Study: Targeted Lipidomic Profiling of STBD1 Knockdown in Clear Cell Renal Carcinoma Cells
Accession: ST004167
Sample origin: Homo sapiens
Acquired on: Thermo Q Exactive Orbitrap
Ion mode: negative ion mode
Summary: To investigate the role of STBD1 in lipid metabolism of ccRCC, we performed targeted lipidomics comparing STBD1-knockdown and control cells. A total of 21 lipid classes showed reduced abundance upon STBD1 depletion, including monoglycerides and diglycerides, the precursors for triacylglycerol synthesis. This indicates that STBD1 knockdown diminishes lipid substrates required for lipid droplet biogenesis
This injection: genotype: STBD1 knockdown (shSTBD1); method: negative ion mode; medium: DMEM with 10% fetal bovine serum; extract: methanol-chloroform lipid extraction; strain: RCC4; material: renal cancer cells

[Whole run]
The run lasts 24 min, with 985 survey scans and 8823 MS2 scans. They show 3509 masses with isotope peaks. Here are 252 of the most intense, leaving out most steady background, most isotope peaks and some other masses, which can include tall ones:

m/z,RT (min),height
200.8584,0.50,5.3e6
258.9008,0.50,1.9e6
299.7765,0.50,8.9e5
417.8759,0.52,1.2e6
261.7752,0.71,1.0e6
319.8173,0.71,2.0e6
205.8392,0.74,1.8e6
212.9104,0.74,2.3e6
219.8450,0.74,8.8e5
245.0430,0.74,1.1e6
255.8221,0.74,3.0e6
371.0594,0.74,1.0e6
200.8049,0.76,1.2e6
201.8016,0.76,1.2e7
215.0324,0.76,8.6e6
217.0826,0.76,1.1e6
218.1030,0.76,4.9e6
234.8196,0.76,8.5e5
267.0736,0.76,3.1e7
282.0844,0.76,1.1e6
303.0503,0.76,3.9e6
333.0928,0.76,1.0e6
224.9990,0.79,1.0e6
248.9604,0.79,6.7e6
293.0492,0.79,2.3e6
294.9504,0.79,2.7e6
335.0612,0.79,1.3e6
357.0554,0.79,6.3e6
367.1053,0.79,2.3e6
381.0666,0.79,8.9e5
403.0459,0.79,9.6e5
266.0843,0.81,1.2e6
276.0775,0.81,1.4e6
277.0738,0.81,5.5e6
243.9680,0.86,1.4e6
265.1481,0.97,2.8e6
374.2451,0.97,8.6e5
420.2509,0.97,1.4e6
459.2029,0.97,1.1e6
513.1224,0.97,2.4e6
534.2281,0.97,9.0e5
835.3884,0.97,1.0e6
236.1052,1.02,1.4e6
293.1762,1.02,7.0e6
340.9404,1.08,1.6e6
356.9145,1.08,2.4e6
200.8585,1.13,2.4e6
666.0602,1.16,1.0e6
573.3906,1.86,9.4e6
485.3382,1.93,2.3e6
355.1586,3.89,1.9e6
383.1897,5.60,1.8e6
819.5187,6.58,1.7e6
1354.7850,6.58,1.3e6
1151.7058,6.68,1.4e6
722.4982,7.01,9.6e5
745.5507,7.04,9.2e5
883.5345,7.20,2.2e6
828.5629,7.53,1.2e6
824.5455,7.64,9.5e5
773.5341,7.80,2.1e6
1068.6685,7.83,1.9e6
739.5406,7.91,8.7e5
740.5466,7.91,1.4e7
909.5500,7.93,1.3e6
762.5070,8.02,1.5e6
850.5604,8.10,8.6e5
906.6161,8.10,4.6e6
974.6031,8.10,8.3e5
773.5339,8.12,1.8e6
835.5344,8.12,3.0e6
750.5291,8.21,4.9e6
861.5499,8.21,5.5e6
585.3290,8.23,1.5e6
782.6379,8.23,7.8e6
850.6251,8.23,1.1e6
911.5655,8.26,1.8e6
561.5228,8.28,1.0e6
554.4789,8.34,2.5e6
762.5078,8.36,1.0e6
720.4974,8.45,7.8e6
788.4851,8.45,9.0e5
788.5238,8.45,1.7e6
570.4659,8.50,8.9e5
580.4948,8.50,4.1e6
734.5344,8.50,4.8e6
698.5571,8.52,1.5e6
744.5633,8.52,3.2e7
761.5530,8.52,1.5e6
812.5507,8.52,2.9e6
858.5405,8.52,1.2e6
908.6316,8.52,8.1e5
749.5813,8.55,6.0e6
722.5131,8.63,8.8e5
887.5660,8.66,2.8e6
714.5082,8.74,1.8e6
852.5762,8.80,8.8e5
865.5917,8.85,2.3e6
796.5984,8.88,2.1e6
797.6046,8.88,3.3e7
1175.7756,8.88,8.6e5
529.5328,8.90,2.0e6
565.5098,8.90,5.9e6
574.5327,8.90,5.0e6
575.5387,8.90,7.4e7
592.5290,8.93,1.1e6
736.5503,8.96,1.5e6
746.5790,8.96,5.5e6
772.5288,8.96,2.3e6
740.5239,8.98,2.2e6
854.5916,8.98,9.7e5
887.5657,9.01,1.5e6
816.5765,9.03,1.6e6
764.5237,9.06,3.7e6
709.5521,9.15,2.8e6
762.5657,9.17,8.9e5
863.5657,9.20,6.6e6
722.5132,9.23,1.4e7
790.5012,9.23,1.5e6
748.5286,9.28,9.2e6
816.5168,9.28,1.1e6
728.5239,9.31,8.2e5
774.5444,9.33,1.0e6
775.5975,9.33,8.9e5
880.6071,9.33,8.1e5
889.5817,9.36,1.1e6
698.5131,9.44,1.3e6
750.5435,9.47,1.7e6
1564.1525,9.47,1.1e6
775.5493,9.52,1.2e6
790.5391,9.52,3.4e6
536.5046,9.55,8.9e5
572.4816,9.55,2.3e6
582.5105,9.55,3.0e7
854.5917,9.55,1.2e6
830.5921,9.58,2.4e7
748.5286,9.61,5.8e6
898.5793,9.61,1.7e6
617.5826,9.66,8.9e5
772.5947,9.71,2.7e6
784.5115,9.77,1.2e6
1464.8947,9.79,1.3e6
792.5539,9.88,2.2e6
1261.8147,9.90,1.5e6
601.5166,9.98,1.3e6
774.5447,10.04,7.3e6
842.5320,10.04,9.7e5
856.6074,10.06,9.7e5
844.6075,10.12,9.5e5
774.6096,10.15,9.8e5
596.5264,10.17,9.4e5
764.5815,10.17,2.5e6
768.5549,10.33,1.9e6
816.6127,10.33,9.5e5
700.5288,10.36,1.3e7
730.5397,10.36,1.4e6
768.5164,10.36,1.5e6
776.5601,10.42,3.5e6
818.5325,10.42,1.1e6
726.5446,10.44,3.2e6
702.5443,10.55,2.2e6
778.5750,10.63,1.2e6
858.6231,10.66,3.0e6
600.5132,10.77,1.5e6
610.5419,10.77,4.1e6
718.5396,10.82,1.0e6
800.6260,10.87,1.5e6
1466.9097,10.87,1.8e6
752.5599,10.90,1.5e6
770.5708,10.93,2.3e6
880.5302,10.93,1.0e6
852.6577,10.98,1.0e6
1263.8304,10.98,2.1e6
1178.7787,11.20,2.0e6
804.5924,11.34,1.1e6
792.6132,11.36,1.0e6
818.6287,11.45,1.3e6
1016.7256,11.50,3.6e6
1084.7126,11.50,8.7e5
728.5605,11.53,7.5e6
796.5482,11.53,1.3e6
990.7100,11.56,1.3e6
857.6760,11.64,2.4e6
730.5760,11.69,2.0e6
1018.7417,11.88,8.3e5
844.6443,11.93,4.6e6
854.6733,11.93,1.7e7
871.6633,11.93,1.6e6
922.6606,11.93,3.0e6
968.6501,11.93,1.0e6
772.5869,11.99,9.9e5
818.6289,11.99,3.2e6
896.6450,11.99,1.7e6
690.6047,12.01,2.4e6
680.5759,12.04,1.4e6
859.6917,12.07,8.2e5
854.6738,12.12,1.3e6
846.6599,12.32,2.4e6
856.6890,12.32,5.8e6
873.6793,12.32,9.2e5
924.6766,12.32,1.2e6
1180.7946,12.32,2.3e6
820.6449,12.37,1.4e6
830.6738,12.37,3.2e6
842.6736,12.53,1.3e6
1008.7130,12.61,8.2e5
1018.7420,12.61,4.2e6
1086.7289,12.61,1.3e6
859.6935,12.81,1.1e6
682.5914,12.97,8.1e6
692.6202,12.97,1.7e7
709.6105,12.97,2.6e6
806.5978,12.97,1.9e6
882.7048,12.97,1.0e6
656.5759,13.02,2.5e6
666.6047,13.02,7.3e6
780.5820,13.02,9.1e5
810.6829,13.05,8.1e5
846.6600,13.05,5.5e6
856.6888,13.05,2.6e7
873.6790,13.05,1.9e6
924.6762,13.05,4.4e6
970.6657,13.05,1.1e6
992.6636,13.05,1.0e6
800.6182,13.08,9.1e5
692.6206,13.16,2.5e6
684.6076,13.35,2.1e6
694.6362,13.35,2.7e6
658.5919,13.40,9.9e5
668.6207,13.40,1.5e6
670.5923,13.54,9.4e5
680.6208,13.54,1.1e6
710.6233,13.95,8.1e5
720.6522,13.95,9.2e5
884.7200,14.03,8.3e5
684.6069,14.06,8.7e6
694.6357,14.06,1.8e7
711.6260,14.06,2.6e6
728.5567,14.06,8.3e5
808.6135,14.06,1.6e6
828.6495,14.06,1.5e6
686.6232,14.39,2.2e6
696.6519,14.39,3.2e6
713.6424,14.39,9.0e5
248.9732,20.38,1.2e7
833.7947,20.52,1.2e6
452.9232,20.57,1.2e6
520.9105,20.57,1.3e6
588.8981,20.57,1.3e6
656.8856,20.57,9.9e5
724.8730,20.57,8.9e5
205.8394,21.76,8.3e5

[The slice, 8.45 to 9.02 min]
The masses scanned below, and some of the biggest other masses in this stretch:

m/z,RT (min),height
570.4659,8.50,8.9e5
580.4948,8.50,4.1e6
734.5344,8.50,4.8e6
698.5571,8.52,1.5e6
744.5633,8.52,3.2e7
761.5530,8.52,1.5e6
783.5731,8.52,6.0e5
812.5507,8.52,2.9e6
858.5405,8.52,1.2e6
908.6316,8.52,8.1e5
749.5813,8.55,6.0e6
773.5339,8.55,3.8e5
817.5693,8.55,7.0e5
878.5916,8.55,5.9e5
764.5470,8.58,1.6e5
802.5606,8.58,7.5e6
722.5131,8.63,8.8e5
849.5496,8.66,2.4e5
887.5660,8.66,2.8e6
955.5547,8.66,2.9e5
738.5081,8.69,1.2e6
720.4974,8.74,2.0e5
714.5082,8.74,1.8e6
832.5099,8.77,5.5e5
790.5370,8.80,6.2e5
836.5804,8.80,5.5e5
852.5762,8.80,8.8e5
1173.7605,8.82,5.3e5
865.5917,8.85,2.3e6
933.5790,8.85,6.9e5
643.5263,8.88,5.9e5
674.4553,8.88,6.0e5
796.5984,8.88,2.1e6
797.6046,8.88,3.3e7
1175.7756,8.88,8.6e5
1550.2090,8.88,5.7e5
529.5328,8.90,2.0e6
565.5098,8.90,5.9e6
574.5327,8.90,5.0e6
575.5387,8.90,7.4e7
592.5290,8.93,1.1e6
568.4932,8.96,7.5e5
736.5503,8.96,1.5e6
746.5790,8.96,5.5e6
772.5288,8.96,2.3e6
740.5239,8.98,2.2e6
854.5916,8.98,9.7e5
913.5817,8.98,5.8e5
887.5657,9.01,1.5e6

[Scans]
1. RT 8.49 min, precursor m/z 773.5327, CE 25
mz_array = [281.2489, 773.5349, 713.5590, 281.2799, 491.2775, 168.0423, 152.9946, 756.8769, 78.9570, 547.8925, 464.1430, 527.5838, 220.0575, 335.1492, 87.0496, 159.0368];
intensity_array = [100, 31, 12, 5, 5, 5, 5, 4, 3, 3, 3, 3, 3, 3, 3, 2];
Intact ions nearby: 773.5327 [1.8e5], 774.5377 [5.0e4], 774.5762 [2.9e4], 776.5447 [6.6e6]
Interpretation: Level 3: PG 18:1_18:1 | C42H79O10P | [M-H]-.

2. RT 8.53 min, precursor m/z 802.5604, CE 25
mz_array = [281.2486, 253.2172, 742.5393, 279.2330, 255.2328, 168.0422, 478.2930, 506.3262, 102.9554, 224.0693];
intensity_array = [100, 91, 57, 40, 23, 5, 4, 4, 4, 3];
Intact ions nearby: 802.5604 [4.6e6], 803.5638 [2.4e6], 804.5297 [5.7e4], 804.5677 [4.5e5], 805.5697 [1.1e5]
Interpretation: Level 3: PC 16:1_18:1 | C42H80NO8P | [M+HCOO]-.

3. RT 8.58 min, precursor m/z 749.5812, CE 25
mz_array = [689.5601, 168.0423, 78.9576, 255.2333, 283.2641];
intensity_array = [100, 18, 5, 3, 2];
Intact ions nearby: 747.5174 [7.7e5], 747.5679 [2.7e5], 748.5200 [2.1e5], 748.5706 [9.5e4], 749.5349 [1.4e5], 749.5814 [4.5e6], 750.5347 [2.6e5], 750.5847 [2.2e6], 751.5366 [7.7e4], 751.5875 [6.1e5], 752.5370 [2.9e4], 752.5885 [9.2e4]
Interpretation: Peaks explained: 689.5601 C38H78N2O6P-, 168.0423 C4H11NO4P-. SM 34:0;O2, C39H81N2O6P, [M+HCOO]-; sphingomyelin by its class-specific fragments. Sum composition; the individual chains are not resolved.

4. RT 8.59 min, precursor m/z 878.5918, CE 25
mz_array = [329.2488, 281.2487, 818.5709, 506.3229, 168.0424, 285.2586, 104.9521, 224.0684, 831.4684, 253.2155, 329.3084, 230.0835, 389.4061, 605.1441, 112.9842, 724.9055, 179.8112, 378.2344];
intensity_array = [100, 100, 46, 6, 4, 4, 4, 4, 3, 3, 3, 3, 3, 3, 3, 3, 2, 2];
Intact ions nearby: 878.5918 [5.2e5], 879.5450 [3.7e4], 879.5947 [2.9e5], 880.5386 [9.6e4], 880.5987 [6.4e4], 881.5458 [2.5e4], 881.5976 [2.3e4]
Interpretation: Assigned ions: 818.5709 C47H81NO8P-, 329.2488 C22H33O2-, 285.2586 C21H33-, 281.2487 C18H33O2-, 168.0424 C4H11NO4P-. Lipid: PC 18:1_22:5 (C48H84NO8P, [M+HCOO]-).

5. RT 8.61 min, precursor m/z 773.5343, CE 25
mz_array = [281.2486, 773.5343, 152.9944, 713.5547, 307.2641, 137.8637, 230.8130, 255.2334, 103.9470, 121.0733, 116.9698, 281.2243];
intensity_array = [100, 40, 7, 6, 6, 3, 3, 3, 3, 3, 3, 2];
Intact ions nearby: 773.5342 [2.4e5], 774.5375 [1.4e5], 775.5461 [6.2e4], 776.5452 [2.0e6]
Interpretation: [M-H]- of PG 18:1_18:1, C42H79O10P (rule-based lipid annotation).

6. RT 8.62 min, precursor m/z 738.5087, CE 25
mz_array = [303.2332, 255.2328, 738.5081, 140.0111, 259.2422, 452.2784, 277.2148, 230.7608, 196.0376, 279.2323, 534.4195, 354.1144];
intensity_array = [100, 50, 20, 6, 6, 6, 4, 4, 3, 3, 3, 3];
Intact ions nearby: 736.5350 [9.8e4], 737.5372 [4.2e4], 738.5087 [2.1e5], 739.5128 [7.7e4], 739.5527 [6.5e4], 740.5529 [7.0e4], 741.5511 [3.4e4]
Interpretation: Assigned product ions: 303.2332 C20H31O2-, 255.2328 C16H31O2-, 140.0111 C2H7NO4P-. [M-H]- of PE 16:0_20:4, C41H74NO8P (rule-based lipid annotation).

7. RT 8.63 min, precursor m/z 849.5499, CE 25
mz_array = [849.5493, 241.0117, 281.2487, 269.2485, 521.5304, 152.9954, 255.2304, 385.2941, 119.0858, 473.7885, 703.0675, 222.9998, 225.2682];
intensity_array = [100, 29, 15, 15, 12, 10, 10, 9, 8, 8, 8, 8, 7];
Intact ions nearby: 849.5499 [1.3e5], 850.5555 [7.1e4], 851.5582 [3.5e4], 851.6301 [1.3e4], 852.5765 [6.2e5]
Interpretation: Peaks explained: 281.2487 C18H33O2-, 269.2485 C17H33O2-, 241.0117 C6H10O8P-. phosphatidylinositol; PI 17:0_18:1; C44H83O13P; [M-H]-.

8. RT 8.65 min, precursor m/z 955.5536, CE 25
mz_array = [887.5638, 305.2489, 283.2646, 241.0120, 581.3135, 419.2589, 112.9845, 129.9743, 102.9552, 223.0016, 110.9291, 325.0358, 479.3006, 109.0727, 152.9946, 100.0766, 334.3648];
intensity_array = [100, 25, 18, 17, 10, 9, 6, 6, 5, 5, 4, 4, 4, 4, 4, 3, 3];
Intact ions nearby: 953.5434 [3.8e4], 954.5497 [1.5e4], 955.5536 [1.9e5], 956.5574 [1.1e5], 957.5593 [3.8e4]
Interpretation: Lipid PI 38:3 (C47H85O13P, [M-H+HCOONa]-); chains and positions are not fixed. This ion alone may not settle the call.

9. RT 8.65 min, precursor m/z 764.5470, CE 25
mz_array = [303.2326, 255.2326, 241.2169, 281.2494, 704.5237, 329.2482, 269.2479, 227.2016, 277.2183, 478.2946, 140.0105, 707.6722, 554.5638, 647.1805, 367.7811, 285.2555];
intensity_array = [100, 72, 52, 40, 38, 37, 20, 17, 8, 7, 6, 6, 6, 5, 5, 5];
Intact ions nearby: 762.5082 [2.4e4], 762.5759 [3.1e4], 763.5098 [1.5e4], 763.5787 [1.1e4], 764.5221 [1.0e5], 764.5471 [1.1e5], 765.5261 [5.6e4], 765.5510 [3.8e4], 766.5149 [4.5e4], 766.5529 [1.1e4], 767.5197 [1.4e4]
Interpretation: Assigned ions: 303.2326 C20H31O2-, 255.2326 C16H31O2-. [M+HCOO]- of PC 15:0_16:0, C39H78NO8P (rule-based lipid annotation).

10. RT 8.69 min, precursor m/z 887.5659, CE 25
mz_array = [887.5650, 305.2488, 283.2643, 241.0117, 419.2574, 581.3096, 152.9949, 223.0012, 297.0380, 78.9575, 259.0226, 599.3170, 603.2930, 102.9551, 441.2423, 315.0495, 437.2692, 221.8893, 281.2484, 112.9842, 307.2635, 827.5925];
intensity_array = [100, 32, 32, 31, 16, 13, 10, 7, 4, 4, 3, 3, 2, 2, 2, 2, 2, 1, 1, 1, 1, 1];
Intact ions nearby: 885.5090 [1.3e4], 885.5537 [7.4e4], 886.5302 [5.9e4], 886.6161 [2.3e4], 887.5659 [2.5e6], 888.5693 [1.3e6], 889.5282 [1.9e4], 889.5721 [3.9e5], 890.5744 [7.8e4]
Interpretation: Elutes with scan 8, and the two masses fit one molecule, C47H85O13P, as [M-H+HCOONa]- there and [M-H]- here. The fragments point to phosphatidylinositol: PI 18:0_20:3, C47H85O13P, [M-H]-. Double-bond positions are not determined.

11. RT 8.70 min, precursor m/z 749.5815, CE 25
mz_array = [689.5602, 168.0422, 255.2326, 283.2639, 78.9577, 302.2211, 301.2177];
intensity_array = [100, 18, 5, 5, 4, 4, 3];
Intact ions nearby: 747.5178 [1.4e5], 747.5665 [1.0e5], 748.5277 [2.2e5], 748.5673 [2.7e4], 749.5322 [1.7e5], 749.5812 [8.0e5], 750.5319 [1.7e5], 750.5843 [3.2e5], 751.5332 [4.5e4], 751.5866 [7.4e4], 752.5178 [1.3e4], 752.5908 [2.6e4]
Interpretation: Assigned product ions: 689.5602 C38H78N2O6P-, 255.2326 C16H31O2-, 168.0422 C4H11NO4P-. Level 3: SM 34:0;O2 | C39H81N2O6P | [M+HCOO]-. Only the total of carbons and double bonds is known.

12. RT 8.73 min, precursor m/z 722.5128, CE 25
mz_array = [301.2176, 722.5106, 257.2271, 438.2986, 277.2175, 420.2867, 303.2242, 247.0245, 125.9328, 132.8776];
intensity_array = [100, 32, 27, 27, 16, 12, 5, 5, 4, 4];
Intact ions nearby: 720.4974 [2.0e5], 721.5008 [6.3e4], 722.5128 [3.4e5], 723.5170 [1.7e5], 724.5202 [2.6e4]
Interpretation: C41H73NO7P-; most likely C41H74NO7P as [M-H]-. No structure assigned.

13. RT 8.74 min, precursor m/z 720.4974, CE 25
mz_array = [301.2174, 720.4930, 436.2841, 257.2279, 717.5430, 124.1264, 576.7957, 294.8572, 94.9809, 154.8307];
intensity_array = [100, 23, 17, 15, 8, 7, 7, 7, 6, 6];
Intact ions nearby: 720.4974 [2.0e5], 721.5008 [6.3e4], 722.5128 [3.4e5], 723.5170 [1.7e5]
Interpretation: Assigned ions: 436.2841 C21H43NO6P-, 301.2174 C20H29O2-, 257.2279 C19H29-. C41H71NO7P-; most likely C41H72NO7P as [M-H]-. No structure assigned.

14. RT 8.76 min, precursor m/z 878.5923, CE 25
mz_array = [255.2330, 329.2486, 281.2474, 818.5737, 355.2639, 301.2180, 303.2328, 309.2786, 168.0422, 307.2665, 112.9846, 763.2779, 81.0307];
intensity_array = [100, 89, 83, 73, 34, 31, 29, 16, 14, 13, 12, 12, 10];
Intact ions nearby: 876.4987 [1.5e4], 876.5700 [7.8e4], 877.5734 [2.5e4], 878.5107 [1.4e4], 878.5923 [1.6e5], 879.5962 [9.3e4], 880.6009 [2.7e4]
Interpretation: PC 40:6, C48H84NO8P, [M+HCOO]-; phosphatidylcholine by its class-specific fragments. Sum composition; the individual chains are not resolved.

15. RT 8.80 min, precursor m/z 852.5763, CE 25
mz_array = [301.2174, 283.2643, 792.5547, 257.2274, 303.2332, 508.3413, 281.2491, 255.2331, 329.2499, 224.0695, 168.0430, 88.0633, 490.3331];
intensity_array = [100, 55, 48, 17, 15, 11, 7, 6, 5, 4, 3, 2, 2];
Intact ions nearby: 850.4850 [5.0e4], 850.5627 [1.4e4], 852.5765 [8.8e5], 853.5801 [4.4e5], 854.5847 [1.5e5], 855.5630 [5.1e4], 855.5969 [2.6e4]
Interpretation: Lipid: PC 18:0_20:5 (C46H82NO8P, [M+HCOO]-).

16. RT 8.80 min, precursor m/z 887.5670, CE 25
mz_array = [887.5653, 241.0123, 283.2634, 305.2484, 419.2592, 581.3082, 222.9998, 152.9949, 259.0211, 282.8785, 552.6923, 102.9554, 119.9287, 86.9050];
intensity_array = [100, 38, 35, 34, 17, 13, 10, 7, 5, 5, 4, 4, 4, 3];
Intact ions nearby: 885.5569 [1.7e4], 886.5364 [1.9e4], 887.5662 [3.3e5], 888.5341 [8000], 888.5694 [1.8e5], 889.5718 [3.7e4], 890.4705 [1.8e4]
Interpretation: Appears at about the same time as scan 8, and the two masses fit one molecule, C47H85O13P, as [M-H+HCOONa]- there and [M-H]- here. Fragment formulas: 581.3082 C27H50O11P-, 419.2592 C28H35O3-, 305.2484 C20H33O2-, 283.2634 C18H35O2-, 241.0123 C6H10O8P-, 152.9949 C3H6O5P-. The fragments point to phosphatidylinositol: PI 18:0_20:3, C47H85O13P, [M-H]-.

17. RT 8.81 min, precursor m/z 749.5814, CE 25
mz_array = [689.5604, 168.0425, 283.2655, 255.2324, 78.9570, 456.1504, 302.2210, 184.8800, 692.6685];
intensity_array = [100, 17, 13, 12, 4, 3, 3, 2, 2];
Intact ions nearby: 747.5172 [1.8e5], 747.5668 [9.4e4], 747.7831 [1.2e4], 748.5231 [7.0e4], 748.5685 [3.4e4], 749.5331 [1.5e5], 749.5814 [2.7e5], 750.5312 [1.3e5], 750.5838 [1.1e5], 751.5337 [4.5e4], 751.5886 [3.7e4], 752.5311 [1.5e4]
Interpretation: SM 34:0;O2, C39H81N2O6P, [M+HCOO]-; sphingomyelin by its class-specific fragments.

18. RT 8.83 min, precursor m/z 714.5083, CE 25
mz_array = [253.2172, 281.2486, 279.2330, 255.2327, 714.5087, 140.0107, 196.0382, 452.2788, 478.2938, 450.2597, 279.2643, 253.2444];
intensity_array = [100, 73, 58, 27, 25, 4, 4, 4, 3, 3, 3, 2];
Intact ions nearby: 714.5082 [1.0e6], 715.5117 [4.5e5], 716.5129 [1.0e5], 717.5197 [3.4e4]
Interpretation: Fragments are those of a phosphatidylethanolamine. Mass fits PE 34:2, C39H74NO8P, as [M-H]-. Sum composition; the individual chains are not resolved.

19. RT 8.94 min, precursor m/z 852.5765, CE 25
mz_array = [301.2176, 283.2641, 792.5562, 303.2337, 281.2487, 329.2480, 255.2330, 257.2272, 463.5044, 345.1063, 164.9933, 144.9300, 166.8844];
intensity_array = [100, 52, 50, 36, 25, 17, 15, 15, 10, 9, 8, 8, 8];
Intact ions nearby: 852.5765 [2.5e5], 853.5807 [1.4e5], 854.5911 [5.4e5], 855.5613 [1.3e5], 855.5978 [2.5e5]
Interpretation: Fragments: 792.5562 C45H79NO8P-, 301.2176 C20H29O2-, 283.2641 C18H35O2-. [M+HCOO]- of PC 38:5, C46H82NO8P (rule-based lipid annotation).

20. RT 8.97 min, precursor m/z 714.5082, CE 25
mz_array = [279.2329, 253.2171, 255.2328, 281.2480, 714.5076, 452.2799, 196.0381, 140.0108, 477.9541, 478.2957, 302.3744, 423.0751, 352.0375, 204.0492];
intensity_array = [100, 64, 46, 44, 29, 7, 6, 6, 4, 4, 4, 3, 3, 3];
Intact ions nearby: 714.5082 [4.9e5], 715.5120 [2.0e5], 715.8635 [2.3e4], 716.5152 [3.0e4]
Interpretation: PE 34:2, C39H74NO8P, [M-H]-; phosphatidylethanolamine by its class-specific fragments.

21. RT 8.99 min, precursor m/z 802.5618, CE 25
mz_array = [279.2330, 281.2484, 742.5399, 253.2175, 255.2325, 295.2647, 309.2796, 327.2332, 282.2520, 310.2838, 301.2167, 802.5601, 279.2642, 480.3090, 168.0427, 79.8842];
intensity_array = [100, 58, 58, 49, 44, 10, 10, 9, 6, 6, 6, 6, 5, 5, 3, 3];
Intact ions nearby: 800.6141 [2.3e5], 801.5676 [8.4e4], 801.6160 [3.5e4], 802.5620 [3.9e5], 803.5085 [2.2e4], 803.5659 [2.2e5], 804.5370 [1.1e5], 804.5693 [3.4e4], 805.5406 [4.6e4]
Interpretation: Assigned product ions: 742.5399 C41H77NO8P-, 295.2647 C19H35O2-, 281.2484 C18H33O2-, 279.2330 C18H31O2-, 255.2325 C16H31O2-, 253.2175 C16H29O2-. Level 3: PC 34:2 | C42H80NO8P | [M+HCOO]-.

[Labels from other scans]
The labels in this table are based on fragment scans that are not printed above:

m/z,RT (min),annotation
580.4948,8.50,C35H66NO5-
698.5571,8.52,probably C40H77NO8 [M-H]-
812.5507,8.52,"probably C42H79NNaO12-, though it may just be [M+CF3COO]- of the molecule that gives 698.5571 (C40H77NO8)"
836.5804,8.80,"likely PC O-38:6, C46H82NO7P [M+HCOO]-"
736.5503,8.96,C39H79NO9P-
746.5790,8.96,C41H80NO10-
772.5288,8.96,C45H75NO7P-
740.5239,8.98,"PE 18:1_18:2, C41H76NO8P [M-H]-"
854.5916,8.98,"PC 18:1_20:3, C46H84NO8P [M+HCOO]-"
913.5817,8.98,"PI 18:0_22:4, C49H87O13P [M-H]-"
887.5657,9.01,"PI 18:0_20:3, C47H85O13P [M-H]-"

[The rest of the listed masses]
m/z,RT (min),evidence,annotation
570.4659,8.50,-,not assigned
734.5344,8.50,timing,probably [M+Cl]- of the molecule that gives 698.5571 (C40H77NO8)
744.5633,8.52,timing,probably [M+HCOO]- of the molecule that gives 698.5571 (C40H77NO8)
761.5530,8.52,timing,probably [M+NO3]- of the molecule that gives 698.5571 (C40H77NO8)
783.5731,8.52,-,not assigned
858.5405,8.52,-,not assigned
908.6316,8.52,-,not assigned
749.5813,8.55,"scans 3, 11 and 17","SM 34:0;O2, C39H81N2O6P [M+HCOO]-"
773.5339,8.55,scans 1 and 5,"PG 18:1_18:1 or its isomer BMP, C42H79O10P [M-H]-"
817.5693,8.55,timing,probably [M+HCOO+HCOONa]- of the molecule that gives 749.5813 (SM 34:0;O2)
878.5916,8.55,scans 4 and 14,"PC 18:1_22:5, C48H84NO8P [M+HCOO]-"
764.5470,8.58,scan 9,"PC 15:0_16:0, C39H78NO8P [M+HCOO]-"
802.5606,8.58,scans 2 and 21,"PC 16:1_18:1, C42H80NO8P [M+HCOO]-"
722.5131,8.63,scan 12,probably C41H74NO7P [M-H]-
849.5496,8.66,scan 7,"PI 17:0_18:1, C44H83O13P [M-H]-"
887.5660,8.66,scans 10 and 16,"PI 18:0_20:3, C47H85O13P [M-H]-"
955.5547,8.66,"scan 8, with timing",probably [M-H+HCOONa]- of the molecule that gives 887.5660 (PI 18:0_20:3)
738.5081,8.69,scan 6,"PE 16:0_20:4, C41H74NO8P [M-H]-"
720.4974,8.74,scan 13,probably C41H72NO7P [M-H]-
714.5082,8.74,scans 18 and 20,"PE 34:2, C39H74NO8P [M-H]-"
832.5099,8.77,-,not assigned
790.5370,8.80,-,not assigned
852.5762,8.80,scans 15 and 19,"PC 18:0_20:5, C46H82NO8P [M+HCOO]-"
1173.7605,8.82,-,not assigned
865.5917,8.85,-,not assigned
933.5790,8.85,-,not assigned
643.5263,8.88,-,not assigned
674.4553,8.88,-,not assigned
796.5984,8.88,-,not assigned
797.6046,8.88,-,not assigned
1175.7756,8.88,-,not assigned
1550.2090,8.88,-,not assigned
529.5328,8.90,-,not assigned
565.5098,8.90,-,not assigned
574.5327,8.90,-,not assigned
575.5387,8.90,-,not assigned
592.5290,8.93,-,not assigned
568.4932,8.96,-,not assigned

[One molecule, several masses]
- At 8.52 min, 4 masses probably come from one molecule, C40H77NO8: 698.5571 [M-H]-, 744.5633 [M+HCOO]-, 734.5344 [M+Cl]- and 761.5530 [M+NO3]-.
- At 8.55 min, 2 masses probably come from one molecule, SM 34:0;O2 (C39H81N2O6P): 749.5813 [M+HCOO]- and 817.5693 [M+HCOO+HCOONa]-.
- At 8.66 min, 2 masses probably come from one molecule, PI 18:0_20:3 (C47H85O13P): 887.5660 [M-H]- and 955.5547 [M-H+HCOONa]-.